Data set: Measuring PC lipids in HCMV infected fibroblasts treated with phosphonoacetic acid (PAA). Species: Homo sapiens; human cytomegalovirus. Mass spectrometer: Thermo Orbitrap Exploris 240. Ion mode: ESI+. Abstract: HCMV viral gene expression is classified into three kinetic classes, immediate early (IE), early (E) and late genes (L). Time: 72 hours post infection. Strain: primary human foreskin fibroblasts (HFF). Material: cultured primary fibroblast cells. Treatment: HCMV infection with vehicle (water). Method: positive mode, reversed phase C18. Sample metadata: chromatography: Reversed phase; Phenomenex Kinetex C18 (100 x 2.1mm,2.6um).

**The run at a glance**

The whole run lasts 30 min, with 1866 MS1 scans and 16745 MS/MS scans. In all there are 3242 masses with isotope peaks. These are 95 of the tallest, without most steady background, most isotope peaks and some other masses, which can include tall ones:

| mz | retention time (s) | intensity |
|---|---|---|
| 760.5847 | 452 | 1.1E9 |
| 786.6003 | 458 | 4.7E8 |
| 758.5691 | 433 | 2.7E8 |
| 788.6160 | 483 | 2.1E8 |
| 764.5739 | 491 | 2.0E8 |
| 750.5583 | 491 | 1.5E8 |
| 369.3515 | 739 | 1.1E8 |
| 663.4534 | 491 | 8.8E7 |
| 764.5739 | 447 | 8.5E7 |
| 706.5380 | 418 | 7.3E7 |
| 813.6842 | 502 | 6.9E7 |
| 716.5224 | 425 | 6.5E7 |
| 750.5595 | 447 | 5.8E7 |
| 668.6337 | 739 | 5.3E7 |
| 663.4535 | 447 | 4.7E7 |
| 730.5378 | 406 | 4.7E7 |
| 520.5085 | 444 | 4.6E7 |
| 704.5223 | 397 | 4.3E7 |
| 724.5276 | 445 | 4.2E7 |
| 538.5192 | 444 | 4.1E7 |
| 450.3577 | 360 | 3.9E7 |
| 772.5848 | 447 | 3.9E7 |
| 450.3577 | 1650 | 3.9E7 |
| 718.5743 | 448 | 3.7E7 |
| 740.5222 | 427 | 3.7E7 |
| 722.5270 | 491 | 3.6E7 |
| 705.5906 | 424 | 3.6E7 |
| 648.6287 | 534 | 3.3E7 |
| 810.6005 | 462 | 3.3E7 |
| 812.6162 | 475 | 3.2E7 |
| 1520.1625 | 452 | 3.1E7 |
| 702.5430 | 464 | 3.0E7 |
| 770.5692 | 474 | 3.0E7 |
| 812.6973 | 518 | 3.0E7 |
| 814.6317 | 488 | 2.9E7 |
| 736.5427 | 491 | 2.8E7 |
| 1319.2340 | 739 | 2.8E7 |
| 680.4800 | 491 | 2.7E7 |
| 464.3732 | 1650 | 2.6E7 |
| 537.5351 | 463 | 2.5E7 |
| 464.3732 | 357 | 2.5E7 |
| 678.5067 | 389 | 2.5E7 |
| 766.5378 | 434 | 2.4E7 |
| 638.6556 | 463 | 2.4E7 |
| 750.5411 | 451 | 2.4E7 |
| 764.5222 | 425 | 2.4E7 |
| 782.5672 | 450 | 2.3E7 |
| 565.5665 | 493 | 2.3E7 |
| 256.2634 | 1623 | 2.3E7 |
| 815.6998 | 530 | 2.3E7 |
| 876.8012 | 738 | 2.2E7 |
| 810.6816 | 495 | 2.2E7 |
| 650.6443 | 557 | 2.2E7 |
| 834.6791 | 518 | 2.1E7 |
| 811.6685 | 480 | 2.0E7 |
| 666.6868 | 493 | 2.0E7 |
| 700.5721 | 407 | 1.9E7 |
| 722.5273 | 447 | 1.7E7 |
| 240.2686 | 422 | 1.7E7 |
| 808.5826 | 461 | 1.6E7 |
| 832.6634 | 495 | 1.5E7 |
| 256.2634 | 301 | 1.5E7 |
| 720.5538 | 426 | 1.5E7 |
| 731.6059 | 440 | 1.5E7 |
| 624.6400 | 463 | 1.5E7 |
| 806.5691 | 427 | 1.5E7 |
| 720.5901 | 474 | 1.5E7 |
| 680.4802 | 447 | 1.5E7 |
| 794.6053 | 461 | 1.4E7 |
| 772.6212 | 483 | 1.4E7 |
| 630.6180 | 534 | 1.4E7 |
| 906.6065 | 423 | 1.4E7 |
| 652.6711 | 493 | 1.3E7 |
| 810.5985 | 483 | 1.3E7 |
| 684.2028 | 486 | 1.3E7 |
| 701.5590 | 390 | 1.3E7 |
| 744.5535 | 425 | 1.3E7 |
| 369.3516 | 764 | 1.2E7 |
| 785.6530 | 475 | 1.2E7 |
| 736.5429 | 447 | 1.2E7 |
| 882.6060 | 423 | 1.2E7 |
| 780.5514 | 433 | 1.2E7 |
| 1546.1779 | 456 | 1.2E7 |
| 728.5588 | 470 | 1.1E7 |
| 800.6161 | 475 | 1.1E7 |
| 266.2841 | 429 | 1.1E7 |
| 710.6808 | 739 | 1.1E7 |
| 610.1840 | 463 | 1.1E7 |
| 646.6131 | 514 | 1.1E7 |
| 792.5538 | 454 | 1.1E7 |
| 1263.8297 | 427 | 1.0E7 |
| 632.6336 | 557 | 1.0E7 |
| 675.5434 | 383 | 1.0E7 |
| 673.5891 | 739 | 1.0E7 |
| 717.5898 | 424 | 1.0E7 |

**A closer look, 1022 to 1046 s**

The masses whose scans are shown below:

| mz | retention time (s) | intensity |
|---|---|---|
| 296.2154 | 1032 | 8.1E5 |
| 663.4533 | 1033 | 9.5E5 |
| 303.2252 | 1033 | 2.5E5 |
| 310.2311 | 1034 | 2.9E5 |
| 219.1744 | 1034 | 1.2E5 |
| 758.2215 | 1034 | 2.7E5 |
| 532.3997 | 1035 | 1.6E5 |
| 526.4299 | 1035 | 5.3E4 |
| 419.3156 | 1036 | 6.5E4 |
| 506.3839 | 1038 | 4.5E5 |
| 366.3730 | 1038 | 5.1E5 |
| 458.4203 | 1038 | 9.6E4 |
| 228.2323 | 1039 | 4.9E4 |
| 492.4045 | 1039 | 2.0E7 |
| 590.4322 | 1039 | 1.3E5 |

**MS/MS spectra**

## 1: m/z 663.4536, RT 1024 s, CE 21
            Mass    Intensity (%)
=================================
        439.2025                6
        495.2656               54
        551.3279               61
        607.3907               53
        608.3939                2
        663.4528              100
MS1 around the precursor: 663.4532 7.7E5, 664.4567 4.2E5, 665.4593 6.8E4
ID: [M+H]+ of C42H63O4P, probably Tris(2,4-di-tert-butylphenyl)phosphate, CC(C)(C)c1ccc(OP(=O)(Oc2ccc(C(C)(C)C)cc2C(C)(C)C)Oc2ccc(C(C)(C)C)cc2C(C)(C)C)c(C(C)(C)C)c1. Class: Organic phosphoric acids and derivatives.
Possible structures for C42H63O4P [M+H]+ (probability): 0.81 Tris(2,4-di-tert-butylphenyl)phosphate, CC(C)(C)c1ccc(OP(=O)(Oc2ccc(C(C)(C)C)cc2C(C)(C)C)Oc2ccc(C(C)(C)C)cc2C(C)(C)C)c(C(C)(C)C)c1 | 0.19 other
Peak assignments: 663.4528 C42H64O4P+ precursor | 607.3907 C38H56O4P+ (C4H8 lost) | 551.3279 C34H48O4P+ | 495.2656 C30H40O4P+ | 439.2025 C26H32O4P+

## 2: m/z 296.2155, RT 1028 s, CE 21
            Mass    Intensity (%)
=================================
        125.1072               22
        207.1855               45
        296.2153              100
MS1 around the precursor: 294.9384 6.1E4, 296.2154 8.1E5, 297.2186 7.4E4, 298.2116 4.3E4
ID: Ranked ion formulas (unconfirmed): C16H30N3S+ 0.88. The first would be C16H29N3S as [M+H]+. Under C16H30N3S+: fragment formulas: 207.1855 C13H23N2+, 125.1072 C7H13N2+. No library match.

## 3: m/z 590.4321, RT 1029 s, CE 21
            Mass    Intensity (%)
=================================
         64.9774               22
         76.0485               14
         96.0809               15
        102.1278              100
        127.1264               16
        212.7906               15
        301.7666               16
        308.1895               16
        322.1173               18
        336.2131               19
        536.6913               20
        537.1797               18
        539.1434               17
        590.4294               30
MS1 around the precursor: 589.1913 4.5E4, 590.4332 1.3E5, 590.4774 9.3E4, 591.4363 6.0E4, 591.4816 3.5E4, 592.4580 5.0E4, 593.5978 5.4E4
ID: Formula: undetermined. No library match.

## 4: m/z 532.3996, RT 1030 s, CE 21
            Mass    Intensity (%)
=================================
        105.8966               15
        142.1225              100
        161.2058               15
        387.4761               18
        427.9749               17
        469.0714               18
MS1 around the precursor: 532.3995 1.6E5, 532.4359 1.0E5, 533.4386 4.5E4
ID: Ranked ion formulas (unconfirmed): C32H54NO5+ 0.09. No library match.

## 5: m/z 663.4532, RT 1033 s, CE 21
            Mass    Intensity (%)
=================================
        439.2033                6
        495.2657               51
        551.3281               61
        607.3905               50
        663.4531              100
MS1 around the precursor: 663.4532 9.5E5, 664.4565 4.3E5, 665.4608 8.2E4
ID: [M+H]+ of C42H63O4P, probably Tris(2,4-di-tert-butylphenyl)phosphate, CC(C)(C)c1ccc(OP(=O)(Oc2ccc(C(C)(C)C)cc2C(C)(C)C)Oc2ccc(C(C)(C)C)cc2C(C)(C)C)c(C(C)(C)C)c1.
Possible structures for C42H63O4P [M+H]+ (probability): 0.81 Tris(2,4-di-tert-butylphenyl)phosphate, CC(C)(C)c1ccc(OP(=O)(Oc2ccc(C(C)(C)C)cc2C(C)(C)C)Oc2ccc(C(C)(C)C)cc2C(C)(C)C)c(C(C)(C)C)c1 | 0.19 other
Peak assignments: 663.4531 C42H64O4P+ precursor | 607.3905 C38H56O4P+ (C4H8 lost) | 551.3281 C34H48O4P+ | 495.2657 C30H40O4P+ | 439.2033 C26H32O4P+

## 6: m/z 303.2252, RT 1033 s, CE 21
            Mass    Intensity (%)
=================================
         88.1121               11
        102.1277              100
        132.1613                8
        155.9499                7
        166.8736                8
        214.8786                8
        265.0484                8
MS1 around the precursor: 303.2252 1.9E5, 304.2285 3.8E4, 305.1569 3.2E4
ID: Formula: undetermined. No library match.

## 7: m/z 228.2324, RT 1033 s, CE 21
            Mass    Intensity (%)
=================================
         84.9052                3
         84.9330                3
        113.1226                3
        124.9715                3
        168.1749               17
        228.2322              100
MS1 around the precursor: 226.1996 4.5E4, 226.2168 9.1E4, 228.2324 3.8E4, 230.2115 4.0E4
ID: Ion formula probably C14H30NO+.
Peak assignments: 228.2322 C14H30NO+ precursor | 168.1749 C11H22N+ (C3H8O lost)

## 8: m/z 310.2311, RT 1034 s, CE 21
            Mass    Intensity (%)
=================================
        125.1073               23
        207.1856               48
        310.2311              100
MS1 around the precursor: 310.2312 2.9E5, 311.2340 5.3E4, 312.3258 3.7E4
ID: Ion formula probably C17H32N3S+. A better scan would help confirm this.
Possible structures for C17H31N3S [M+H]+ (probability): 0.19 N,N'-dicyclohexylthiomorpholine-4-carboximidamide, C1CCC(N=C(NC2CCCCC2)N2CCSCC2)CC1 | 0.81 other
Peak assignments: 310.2311 C17H32N3S+ precursor | 207.1856 C13H23N2+ | 125.1073 C7H13N2+

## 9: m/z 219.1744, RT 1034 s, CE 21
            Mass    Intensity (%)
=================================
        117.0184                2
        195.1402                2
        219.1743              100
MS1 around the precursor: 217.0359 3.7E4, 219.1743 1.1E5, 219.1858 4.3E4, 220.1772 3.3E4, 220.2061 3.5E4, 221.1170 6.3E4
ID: Ion formula probably C15H23O+. A better scan would help confirm this.

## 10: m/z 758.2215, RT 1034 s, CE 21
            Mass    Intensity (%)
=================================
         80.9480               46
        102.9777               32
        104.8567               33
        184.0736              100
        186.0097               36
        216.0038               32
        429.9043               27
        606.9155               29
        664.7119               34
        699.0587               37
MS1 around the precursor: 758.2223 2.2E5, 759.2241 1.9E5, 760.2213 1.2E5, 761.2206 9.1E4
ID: Likely siloxane background ion. A better scan would help confirm this.

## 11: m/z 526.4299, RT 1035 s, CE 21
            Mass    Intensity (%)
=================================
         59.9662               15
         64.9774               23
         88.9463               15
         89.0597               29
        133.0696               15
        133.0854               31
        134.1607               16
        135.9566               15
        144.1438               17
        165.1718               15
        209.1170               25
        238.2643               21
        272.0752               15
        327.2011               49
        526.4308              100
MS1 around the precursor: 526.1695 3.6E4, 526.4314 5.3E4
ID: Ion formula probably C27H60NO8+. A better scan would help confirm this.

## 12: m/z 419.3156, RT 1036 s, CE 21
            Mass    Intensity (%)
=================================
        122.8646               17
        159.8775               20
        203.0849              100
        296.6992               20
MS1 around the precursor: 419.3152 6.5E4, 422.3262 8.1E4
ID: Ion formula probably C26H43O4+.

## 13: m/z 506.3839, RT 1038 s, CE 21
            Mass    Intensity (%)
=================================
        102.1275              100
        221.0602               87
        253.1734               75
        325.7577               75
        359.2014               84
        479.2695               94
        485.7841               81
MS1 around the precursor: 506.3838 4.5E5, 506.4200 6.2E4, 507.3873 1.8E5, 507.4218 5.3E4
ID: Ion formula probably C30H52NO5+. Some main peaks are unassigned, so the spectrum may be mixed.

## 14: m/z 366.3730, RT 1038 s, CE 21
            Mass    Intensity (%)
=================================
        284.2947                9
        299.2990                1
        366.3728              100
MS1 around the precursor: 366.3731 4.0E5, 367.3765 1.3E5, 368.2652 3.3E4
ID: Ion formula C24H48NO+; adduct and structure open. A better scan would help confirm this.
Peak assignments: 366.3728 C24H48NO+ precursor | 284.2947 C18H38NO+ (C6H10 lost)

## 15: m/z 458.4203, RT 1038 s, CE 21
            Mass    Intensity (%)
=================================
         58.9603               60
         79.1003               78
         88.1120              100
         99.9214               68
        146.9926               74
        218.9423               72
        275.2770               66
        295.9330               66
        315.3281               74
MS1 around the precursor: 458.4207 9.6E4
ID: Ion formula probably C27H56NO4+. Some main peaks are unassigned, so the spectrum may be mixed.

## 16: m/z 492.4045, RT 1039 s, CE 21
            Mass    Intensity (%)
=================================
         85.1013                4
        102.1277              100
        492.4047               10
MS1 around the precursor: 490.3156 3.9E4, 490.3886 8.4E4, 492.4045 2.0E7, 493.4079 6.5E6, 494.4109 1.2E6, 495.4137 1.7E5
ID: Ion formula probably C30H54NO4+. A better scan would help confirm this.
Peak assignments: 492.4047 C30H54NO4+ precursor | 85.1013 C6H13+

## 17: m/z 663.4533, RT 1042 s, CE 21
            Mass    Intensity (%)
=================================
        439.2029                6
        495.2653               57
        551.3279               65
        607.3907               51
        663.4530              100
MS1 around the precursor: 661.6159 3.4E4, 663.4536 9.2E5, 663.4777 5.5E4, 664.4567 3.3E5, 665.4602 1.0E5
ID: [M+H]+ of C42H63O4P, probably Tris(2,4-di-tert-butylphenyl)phosphate, CC(C)(C)c1ccc(OP(=O)(Oc2ccc(C(C)(C)C)cc2C(C)(C)C)Oc2ccc(C(C)(C)C)cc2C(C)(C)C)c(C(C)(C)C)c1. Class: Organic phosphoric acids and derivatives.
Possible structures for C42H63O4P [M+H]+ (probability): 0.81 Tris(2,4-di-tert-butylphenyl)phosphate, CC(C)(C)c1ccc(OP(=O)(Oc2ccc(C(C)(C)C)cc2C(C)(C)C)Oc2ccc(C(C)(C)C)cc2C(C)(C)C)c(C(C)(C)C)c1 | 0.19 other
Peak assignments: 663.4530 C42H64O4P+ precursor | 607.3907 C38H56O4P+ (C4H8 lost) | 551.3279 C34H48O4P+ | 495.2653 C30H40O4P+ | 439.2029 C26H32O4P+

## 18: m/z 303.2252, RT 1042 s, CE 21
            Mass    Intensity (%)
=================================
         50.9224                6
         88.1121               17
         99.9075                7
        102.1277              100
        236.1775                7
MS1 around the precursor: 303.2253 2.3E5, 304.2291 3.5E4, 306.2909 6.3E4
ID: Formula: undetermined. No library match.

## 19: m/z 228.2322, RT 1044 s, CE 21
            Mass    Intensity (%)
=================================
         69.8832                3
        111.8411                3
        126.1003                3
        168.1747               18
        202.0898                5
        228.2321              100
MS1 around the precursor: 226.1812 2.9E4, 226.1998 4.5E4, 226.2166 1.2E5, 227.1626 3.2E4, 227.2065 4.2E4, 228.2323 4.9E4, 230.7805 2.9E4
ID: Ion formula probably C14H30NO+.
Peak assignments: 228.2321 C14H30NO+ precursor | 168.1747 C11H22N+ (C3H8O lost)

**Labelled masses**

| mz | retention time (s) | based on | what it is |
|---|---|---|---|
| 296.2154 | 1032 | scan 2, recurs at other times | unassigned (perhaps background, or a peak's tail) |
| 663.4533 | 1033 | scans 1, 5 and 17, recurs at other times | likely Tris(2,4-di-tert-butylphenyl)phosphate, C42H63O4P [M+H]+, usually a lab contaminant (perhaps background, or a peak's tail) |
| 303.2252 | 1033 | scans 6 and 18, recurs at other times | unassigned (perhaps background, or a peak's tail) |
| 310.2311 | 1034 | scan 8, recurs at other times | tentatively C17H32N3S+ (perhaps background, or a peak's tail) |
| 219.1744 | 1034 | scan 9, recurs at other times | tentatively C15H23O+ (perhaps background, or a peak's tail) |
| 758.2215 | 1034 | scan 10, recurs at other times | probably a siloxane background ion (perhaps background, or a peak's tail) |
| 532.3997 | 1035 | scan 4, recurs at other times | unassigned (perhaps background, or a peak's tail) |
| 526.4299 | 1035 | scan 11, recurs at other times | tentatively C27H60NO8+ (perhaps background, or a peak's tail) |
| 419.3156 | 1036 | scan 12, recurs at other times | tentatively C26H43O4+ (perhaps background, or a peak's tail) |
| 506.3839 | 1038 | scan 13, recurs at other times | tentatively C30H52NO5+ (the spectrum may be mixed) (perhaps background, or a peak's tail) |
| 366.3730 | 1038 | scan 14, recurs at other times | probably C24H48NO+ (perhaps background, or a peak's tail) |
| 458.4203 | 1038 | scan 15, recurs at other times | tentatively C27H56NO4+ (the spectrum may be mixed) (perhaps background, or a peak's tail) |
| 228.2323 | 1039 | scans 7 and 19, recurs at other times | tentatively C14H30NO+ (perhaps background, or a peak's tail) |
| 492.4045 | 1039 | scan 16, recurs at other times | tentatively C30H54NO4+ (perhaps background, or a peak's tail) |
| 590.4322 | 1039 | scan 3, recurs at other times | unassigned (perhaps background, or a peak's tail) |